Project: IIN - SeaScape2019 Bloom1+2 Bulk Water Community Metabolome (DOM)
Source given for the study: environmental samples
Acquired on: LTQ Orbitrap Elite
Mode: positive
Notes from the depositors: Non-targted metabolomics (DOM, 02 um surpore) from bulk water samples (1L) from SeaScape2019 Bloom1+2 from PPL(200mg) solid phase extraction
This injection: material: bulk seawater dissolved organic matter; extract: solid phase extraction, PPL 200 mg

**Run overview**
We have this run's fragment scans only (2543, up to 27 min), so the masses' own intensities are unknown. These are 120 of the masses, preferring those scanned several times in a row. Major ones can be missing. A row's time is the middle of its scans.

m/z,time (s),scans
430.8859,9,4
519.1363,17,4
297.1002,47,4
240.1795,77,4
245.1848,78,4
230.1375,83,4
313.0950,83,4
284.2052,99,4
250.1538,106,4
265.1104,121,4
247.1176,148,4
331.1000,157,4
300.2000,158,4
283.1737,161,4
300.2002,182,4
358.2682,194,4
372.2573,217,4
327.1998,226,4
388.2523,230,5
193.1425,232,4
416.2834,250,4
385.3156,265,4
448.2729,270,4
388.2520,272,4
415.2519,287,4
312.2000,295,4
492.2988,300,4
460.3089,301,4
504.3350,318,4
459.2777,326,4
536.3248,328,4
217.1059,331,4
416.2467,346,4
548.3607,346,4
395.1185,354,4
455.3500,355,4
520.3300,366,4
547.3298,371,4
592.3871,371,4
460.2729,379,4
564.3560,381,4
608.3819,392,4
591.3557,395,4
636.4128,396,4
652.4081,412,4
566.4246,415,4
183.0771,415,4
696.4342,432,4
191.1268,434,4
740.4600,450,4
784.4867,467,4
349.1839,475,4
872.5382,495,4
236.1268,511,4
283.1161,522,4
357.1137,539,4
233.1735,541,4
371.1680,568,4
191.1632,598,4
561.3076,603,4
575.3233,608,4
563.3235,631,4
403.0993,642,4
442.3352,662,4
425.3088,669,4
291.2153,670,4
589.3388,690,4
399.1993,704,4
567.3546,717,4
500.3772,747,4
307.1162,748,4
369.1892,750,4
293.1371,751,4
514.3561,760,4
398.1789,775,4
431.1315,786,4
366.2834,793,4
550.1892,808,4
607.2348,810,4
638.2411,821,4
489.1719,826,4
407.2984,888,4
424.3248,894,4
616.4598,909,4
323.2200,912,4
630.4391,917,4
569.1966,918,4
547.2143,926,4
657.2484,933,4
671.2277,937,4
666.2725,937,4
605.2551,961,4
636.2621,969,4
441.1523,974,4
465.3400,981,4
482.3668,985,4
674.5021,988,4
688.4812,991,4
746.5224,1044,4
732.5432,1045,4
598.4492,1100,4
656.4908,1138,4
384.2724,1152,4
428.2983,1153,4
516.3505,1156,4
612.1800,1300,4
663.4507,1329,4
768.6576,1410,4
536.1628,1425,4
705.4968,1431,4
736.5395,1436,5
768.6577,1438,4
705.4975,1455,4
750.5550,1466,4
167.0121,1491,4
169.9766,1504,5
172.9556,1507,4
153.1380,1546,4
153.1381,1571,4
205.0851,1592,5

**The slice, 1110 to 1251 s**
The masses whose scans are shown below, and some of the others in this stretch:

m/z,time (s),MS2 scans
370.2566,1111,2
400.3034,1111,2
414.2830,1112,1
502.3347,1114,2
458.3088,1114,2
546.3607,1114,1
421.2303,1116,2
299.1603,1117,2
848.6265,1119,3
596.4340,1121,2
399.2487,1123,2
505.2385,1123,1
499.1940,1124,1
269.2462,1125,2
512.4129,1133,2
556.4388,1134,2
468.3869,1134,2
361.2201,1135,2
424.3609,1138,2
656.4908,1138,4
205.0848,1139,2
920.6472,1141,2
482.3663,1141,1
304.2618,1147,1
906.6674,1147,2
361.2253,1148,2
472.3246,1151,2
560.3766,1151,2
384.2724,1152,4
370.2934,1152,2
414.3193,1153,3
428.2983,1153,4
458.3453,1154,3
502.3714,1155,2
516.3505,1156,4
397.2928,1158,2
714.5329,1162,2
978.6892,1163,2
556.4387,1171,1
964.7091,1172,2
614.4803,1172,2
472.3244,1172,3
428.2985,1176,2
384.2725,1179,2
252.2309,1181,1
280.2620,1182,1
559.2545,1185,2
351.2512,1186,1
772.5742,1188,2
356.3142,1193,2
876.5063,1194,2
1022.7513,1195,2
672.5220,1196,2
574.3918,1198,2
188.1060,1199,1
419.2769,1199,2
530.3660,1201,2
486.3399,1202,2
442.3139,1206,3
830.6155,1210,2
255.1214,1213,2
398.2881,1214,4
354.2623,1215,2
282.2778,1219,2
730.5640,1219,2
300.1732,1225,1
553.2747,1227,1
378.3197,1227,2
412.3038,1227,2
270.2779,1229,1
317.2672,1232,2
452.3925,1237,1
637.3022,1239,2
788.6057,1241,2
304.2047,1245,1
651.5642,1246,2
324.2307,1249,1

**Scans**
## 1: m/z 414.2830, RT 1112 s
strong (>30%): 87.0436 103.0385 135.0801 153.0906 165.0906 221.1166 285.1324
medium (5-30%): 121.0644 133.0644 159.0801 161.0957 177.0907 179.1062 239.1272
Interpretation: Composition C22H40NO6+; not identified further. (p = 0.93)

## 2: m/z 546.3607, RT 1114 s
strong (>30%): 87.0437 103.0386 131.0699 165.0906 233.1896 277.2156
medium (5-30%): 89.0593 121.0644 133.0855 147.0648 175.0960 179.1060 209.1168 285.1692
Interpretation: Assigned product ions: 277.2156 C18H29O2+, 103.0386 C4H7O3+. Ion C28H52NO9+, likely [M+NH4]+ of C28H48O9; structure open. (p = 0.99). Class: Benzene and substituted derivatives.
Possible structures for C28H48O9 [M+NH4]+ (probability):
- CC(C)(C)CC(C)(C)c1ccc(OCCOCCOCCOCCOCCOCCOCC(=O)O)cc1 (in silico) 0.22
- CCCCCCCCc1ccc(OCCOCCOCCOCCOCCOCCOCC(=O)O)cc1 0.06
- other 0.72

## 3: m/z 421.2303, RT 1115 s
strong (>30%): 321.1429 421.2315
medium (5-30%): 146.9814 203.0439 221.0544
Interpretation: Ion C18H39NaO7P+, likely [M+Na]+ of C18H39O7P; structure open. (p = 1.00). Class: Organic phosphoric acids and derivatives.
Possible structures for C18H39O7P [M+Na]+ (probability):
- Tri(butoxyethyl)phosphate, CCCCOCCOP(=O)(OCCOCCCC)OCCOCCCC 0.17
- other 0.83

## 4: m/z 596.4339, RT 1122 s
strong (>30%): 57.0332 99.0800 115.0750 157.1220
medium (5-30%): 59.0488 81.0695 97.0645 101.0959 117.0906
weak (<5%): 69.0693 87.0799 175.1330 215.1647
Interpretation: Assigned product ions: 157.1220 C9H17O2+, 115.0750 C6H11O2+, 99.0800 C6H11O+, 81.0695 C6H9+, 59.0488 C3H7O+, 57.0332 C3H5O+. Ion C30H62NO10+, likely [M+NH4]+ of C30H58O10; structure open. (p = 0.97).
Possible structures for C30H58O10 [M+NH4]+ (probability):
- C=CCOCC(C)OCC(C)OCC(C)OCC(C)OCC(C)OCC(C)OCC(C)OCC(C)OCC1CO1 (in silico) 0.18
- other 0.82

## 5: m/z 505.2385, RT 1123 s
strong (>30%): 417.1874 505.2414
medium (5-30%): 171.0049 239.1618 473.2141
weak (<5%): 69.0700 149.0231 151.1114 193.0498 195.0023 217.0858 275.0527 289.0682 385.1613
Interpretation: Fragment formulas: 473.2141 C24H34NaO8+, 417.1874 C21H30NaO7+, 275.0527 C12H12NaO6+, 239.1618 C12H24NaO3+. Ion C25H38NaO9+, likely [M+Na]+ of C25H38O9; structure open. (p = 0.94) Class: Benzene and substituted derivatives.

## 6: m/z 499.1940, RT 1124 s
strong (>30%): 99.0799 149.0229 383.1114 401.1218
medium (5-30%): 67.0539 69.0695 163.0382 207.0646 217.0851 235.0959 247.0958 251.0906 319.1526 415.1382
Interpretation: Tentative composition C27H31O9+. (p = 0.67)

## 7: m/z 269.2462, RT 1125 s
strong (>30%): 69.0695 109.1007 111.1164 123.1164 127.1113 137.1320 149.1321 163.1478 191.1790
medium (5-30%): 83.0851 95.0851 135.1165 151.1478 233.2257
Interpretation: Assigned ions: 191.1790 C14H23+, 137.1320 C10H17+, 123.1164 C9H15+, 111.1164 C8H15+, 109.1007 C8H13+, 69.0695 C5H9+. Ion C17H33O2+, likely [M+H]+ of C17H32O2; structure open. (p = 0.81).
Possible structures for C17H32O2 [M+H]+ (probability):
- CC(O)CC1C(C)(O)CCC2C(C)(C)CCCC21C 0.12
- CC1CC(C)(C)C2CCC(C)(O)C(CCO)C2(C)C1 0.03
- other 0.85

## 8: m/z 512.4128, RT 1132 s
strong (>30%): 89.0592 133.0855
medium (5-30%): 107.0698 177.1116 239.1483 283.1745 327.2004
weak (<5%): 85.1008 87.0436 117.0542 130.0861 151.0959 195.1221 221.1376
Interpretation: Ion C26H58NO8+, likely [M+NH4]+ of C26H54O8; structure open. (p = 0.95) Class: Organooxygen compounds.

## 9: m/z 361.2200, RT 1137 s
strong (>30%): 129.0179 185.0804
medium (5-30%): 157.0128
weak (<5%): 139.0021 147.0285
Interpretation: [M+H]+, C18H32O7, O(CCCC)C(=O)CC(O)(CC(=O)OCCCC)C(=O)OCCCC, Tributyl citrate [level 2]

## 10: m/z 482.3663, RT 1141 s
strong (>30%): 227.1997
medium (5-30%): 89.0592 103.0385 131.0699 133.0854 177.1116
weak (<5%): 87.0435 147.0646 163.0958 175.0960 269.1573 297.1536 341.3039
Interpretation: Assigned product ions: 227.1997 C14H27O2+, 177.1116 C8H17O4+, 133.0854 C6H13O3+, 131.0699 C6H11O3+, 103.0385 C4H7O3+, 89.0592 C4H9O2+. Ion C24H52NO8+, likely [M+NH4]+ of C24H48O8; structure open. (p = 0.99).
Possible structures for C24H48O8 [M+NH4]+ (probability):
- CCCCCCCCCCCC(=O)OCCOCCOCCOCCOCCOCCO 0.12
- CCCCCCCCCCCCOC(=O)COCCOCCOCCOCCOCCO (in silico) 0.03
- other 0.85

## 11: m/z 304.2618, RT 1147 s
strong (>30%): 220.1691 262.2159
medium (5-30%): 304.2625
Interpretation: Ion C20H34NO+, likely [M+H]+ of C20H33NO; structure open. (p = 0.98).
Possible structures for C20H33NO [M+H]+ (probability):
- CCCCCCCC(=O)Nc1c(C(C)C)cccc1C(C)C (in silico) 0.16
- other 0.84

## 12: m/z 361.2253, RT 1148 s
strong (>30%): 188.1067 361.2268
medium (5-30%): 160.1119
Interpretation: Ion C24H29N2O+, likely [M+H]+ of C24H28N2O; structure open. (p = 0.96).
Possible structures for C24H28N2O [M+H]+ (probability):
- CN1C(=CC2C(=O)C(C)(C)c3ccccc3N2C)C(C)(C)c2ccccc21 0.26
- CN1C2=CC3(OC2C(C)(C)c2ccccc21)N(C)c1ccccc1C3(C)C 0.11
- CN(C)c1ccc(C=C2CCCC(=Cc3ccc(N(C)C)cc3)C2=O)cc1 0.05
- other 0.58

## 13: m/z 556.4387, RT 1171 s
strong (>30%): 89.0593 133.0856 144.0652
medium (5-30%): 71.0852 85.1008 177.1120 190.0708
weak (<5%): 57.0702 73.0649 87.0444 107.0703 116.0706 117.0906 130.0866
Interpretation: Assigned product ions: 133.0856 C6H13O3+, 89.0593 C4H9O2+. Composition C28H62NO9+; not identified further. (p = 1.00)

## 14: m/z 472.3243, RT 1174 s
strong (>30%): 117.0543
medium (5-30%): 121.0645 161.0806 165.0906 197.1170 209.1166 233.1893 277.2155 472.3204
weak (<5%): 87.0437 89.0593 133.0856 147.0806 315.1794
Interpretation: Ion C25H46NO7+, likely [M+NH4]+ of C25H42O7; structure open. (p = 0.98). Class: Benzene and substituted derivatives.
Possible structures for C25H42O7 [M+NH4]+ (probability):
- COC(=O)COCCOCCOCCOCCOc1ccc(C(C)(C)CC(C)(C)C)cc1 (in silico) 0.21
- CCCCCCCCc1ccc(OCCOCCOCCOCCOCC(=O)OC)cc1 0.04
- other 0.75

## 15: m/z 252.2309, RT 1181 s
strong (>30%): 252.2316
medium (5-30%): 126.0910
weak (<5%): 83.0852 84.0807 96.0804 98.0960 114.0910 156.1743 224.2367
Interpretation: Fragment formulas: 224.2367 C15H30N+, 126.0910 C7H12NO+, 114.0910 C6H12NO+, 98.0960 C6H12N+. Composition C16H30NO+; not identified further. (p = 0.98).
Possible structures (probability):
- CCCCCC=CCCCNCCCCCC(=O)O as [M+H-H2O]+ (in silico) 0.06
- 1-[(E)-dec-1-enyl]azepan-2-one, CCCCCCCCC=CN1CCCCCC1=O as [M+H]+ 0.05
- other 0.89

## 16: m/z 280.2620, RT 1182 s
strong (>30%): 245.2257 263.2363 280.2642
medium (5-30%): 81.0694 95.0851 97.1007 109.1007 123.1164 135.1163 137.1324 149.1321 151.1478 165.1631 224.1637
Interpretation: Composition C18H34NO+; not identified further. (p = 1.00)

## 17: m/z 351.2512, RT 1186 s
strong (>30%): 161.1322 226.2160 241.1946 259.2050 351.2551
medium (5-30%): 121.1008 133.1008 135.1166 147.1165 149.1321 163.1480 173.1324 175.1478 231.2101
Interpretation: Fragments with one fitting formula: 163.1480 C12H19+, 161.1322 C12H17+, 149.1321 C11H17+, 147.1165 C11H15+, 133.1008 C10H13+. No confident formula. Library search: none.

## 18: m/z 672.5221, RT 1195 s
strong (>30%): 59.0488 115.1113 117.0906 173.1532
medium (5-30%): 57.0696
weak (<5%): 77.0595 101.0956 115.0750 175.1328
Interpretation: Assigned ions: 173.1532 C10H21O2+, 117.0906 C6H13O2+, 115.1113 C7H15O+, 59.0488 C3H7O+, 57.0696 C4H9+. Ion C34H74NO11+, likely [M+NH4]+ of C34H70O11; structure open. (p = 0.98).
Possible structures for C34H70O11 [M+NH4]+ (probability):
- CCCCOC(C)COC(C)COC(C)COC(C)COC(C)COC(C)COC(C)COC(C)COC(C)COC(C)CO 0.20
- CCCCOCC(C)OCC(C)OCC(C)OCC(C)OCC(C)OCC(C)OCC(C)OCC(C)OCC(C)OCC(C)O (in silico) 0.18
- other 0.62

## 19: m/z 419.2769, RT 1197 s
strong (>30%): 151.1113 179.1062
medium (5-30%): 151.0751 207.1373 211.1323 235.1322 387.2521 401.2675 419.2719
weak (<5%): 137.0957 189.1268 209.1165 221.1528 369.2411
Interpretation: Assigned product ions: 211.1323 C12H19O3+, 179.1062 C11H15O2+, 151.1113 C10H15O+. Composition C25H39O5+; not identified further. (p = 0.99)

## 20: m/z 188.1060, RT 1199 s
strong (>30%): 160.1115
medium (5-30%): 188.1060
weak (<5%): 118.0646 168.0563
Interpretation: Composition C12H14NO+; not identified further. (p = 0.99)

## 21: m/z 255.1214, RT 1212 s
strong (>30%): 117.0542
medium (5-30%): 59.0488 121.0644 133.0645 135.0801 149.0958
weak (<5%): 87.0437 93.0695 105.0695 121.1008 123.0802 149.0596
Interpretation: Assigned ions: 121.0644 C8H9O+, 117.0542 C5H9O3+. Composition C13H19O5+; not identified further. (p = 0.98)

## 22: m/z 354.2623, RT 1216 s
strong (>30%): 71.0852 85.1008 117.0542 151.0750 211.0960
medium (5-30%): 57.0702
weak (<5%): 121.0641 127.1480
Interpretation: Composition C20H36NO4+; not identified further. (p = 1.00)

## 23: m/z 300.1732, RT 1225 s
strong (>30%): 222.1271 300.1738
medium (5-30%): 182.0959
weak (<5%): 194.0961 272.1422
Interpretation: Losses from the precursor: C6H6 to 222.1271. Peaks explained: 222.1271 C16H16N+, 194.0961 C14H12N+, 182.0959 C13H12N+. Ion C22H22N+, likely [M+H]+ of C22H21N; structure open. (p = 0.86)

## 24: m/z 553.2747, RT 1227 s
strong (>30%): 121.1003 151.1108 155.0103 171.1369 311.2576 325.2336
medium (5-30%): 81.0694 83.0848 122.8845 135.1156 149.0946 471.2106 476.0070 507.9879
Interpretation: Peaks explained: 311.2576 C19H35O3+, 155.0103 C3H8O5P+. A weak lead: LPI 16:1, C25H47O12P, [M+H-H2O]+. (p = 0.54)

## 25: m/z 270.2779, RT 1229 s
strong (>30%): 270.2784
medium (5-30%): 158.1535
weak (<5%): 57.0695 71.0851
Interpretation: Ion C17H36NO+, likely [M+H]+ of C17H35NO; structure open. (p = 0.96).
Possible structures for C17H35NO [M+H]+ (probability):
- N,N-bis(2-ethylhexyl)formamide, CCCCC(CC)CN(C=O)CC(CC)CCCC 0.28
- N,N-dioctylformamide, CCCCCCCCN(C=O)CCCCCCCC 0.06
- N-octylnonanamide, CCCCCCCCNC(=O)CCCCCCCC 0.04
- other 0.62

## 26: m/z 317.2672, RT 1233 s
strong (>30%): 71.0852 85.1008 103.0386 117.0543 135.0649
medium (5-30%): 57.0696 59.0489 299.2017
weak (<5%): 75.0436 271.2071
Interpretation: Ion C18H37O4+, likely [M+H]+ of C18H36O4; structure open. (p = 0.98)

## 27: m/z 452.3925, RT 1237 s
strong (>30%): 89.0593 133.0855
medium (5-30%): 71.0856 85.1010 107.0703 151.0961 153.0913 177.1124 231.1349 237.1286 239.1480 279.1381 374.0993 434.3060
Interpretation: Fragments: 239.1480 C10H23O6+, 85.1010 C6H13+. Ion C24H54NO6+, likely [M+NH4]+ of C24H50O6; structure open. (p = 0.91) Class: Organooxygen compounds.

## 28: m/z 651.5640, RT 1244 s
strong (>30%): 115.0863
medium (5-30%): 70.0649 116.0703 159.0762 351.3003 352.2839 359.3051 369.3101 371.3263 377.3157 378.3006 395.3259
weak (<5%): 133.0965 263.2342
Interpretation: Ion C39H75N2O5+, likely [M+H]+ of C39H74N2O5; structure open. (p = 0.91).
Possible structures for C39H74N2O5 [M+H]+ (probability):
- CCCCCCC=CCCCCCCCC(CC(=O)NC(CCCN)C(=O)O)OC(=O)CCCCCCCCCCCCCCC (in silico) 0.13
- CCCCCCCCC=CC(CCCCCCC(=O)NC(CCCN)C(=O)O)OC(=O)CCCCCCCCCCCCCCC 0.06
- other 0.81

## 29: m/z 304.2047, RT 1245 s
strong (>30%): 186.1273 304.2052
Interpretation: Composition C22H26N+; not identified further. A better scan would help confirm this. (p = 0.97)

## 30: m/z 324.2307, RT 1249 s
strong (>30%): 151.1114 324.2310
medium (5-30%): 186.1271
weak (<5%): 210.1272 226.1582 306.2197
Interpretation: Fragment formulas: 186.1271 C13H16N+, 151.1114 C10H15O+. Composition C22H30NO+; not identified further. (p = 0.99)

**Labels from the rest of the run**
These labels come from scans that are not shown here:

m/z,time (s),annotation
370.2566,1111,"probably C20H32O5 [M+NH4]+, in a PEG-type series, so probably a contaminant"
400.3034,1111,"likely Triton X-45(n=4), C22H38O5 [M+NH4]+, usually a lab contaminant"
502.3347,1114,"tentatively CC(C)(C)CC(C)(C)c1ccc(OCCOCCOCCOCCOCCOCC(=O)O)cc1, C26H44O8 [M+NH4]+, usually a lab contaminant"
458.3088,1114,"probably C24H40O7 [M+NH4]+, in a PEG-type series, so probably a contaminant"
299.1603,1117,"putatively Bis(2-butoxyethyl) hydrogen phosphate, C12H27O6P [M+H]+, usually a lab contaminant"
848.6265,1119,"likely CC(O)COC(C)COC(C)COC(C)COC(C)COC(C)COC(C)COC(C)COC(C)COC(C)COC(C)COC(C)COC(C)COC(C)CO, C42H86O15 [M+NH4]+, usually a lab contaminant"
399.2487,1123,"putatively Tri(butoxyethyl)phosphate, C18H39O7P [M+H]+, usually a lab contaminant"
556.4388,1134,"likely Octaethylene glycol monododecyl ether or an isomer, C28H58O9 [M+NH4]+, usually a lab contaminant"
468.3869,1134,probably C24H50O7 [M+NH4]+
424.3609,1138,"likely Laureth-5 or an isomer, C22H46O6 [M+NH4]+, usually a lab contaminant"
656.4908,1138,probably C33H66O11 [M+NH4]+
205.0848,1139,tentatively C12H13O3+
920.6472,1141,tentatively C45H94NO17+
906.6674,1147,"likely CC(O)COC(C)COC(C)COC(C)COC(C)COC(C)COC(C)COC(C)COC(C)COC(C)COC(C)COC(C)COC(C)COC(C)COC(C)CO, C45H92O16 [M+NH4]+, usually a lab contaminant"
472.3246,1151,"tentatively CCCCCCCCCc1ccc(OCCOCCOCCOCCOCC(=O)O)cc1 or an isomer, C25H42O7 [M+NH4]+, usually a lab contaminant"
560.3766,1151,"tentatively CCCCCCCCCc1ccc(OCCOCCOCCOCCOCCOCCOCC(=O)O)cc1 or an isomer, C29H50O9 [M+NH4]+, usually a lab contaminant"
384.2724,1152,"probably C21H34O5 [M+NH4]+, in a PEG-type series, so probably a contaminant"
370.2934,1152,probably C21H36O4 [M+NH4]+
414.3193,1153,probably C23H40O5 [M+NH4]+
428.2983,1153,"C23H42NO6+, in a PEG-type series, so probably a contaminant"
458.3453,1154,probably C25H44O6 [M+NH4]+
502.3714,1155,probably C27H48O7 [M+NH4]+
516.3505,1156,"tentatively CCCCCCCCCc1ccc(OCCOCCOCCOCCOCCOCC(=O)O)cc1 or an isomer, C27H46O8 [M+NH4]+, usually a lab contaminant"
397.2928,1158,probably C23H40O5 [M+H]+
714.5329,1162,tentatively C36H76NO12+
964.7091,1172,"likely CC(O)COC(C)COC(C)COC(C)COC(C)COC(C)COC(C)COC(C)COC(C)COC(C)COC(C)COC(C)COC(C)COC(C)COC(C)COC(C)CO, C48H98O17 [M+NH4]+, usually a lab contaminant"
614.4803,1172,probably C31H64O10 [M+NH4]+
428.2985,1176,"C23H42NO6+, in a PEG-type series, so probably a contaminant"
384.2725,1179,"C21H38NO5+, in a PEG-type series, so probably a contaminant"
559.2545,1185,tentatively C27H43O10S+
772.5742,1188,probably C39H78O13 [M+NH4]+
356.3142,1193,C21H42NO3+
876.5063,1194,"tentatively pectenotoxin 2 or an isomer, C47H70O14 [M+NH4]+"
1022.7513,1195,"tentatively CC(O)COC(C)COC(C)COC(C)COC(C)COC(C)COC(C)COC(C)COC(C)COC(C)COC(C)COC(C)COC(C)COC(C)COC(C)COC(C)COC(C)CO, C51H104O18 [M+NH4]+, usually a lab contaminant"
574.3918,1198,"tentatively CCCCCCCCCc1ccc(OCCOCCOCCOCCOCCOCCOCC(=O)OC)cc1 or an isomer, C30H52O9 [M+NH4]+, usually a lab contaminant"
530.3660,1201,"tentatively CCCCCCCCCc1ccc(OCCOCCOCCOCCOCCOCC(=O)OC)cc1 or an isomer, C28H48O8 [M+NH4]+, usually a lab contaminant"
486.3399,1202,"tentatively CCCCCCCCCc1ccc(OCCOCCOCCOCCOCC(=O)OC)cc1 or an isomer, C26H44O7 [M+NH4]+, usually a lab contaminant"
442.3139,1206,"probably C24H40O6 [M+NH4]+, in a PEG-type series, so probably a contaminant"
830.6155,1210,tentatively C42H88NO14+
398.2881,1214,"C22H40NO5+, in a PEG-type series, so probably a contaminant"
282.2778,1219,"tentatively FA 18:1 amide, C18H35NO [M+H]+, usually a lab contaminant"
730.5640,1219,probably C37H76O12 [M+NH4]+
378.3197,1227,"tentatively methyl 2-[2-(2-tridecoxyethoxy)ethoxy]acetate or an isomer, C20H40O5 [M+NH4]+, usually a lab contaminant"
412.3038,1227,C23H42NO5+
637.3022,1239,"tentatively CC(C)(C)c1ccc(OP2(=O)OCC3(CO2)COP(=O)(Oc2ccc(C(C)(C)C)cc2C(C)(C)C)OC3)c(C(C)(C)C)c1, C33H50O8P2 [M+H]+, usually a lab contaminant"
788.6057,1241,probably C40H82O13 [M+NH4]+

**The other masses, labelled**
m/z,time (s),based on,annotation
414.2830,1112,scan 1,"C22H40NO6+, in a PEG-type series, so probably a contaminant"
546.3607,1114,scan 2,"probably C28H48O9 [M+NH4]+, in a PEG-type series, so probably a contaminant"
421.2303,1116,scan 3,probably C18H39O7P [M+Na]+
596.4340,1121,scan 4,probably C30H58O10 [M+NH4]+
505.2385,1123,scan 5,probably C25H38O9 [M+Na]+
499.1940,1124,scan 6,tentatively C27H31O9+
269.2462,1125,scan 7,probably C17H32O2 [M+H]+
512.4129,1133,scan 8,probably C26H54O8 [M+NH4]+
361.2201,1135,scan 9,"putatively Tributyl citrate, C18H32O7 [M+H]+, usually a lab contaminant"
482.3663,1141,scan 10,probably C24H48O8 [M+NH4]+
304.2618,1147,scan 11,probably C20H33NO [M+H]+
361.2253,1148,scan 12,probably C24H28N2O [M+H]+
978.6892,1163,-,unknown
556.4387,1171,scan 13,C28H62NO9+
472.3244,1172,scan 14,"probably C25H42O7 [M+NH4]+, in a PEG-type series, so probably a contaminant"
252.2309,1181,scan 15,C16H30NO+
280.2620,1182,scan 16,C18H34NO+
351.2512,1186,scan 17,unknown
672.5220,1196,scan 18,probably C34H70O11 [M+NH4]+
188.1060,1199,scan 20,C12H14NO+
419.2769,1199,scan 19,C25H39O5+
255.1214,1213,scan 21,C13H19O5+
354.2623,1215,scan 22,"C20H36NO4+, in a PEG-type series, so probably a contaminant"
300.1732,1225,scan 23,probably C22H21N [M+H]+
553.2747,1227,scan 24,"tentatively LPI 16:1, C25H47O12P [M+H-H2O]+"
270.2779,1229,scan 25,probably C17H35NO [M+H]+
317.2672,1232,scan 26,probably C18H36O4 [M+H]+
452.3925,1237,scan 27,probably C24H50O6 [M+NH4]+
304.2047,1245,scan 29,probably C22H26N+
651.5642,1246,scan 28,probably C39H74N2O5 [M+H]+
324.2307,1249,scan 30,C22H30NO+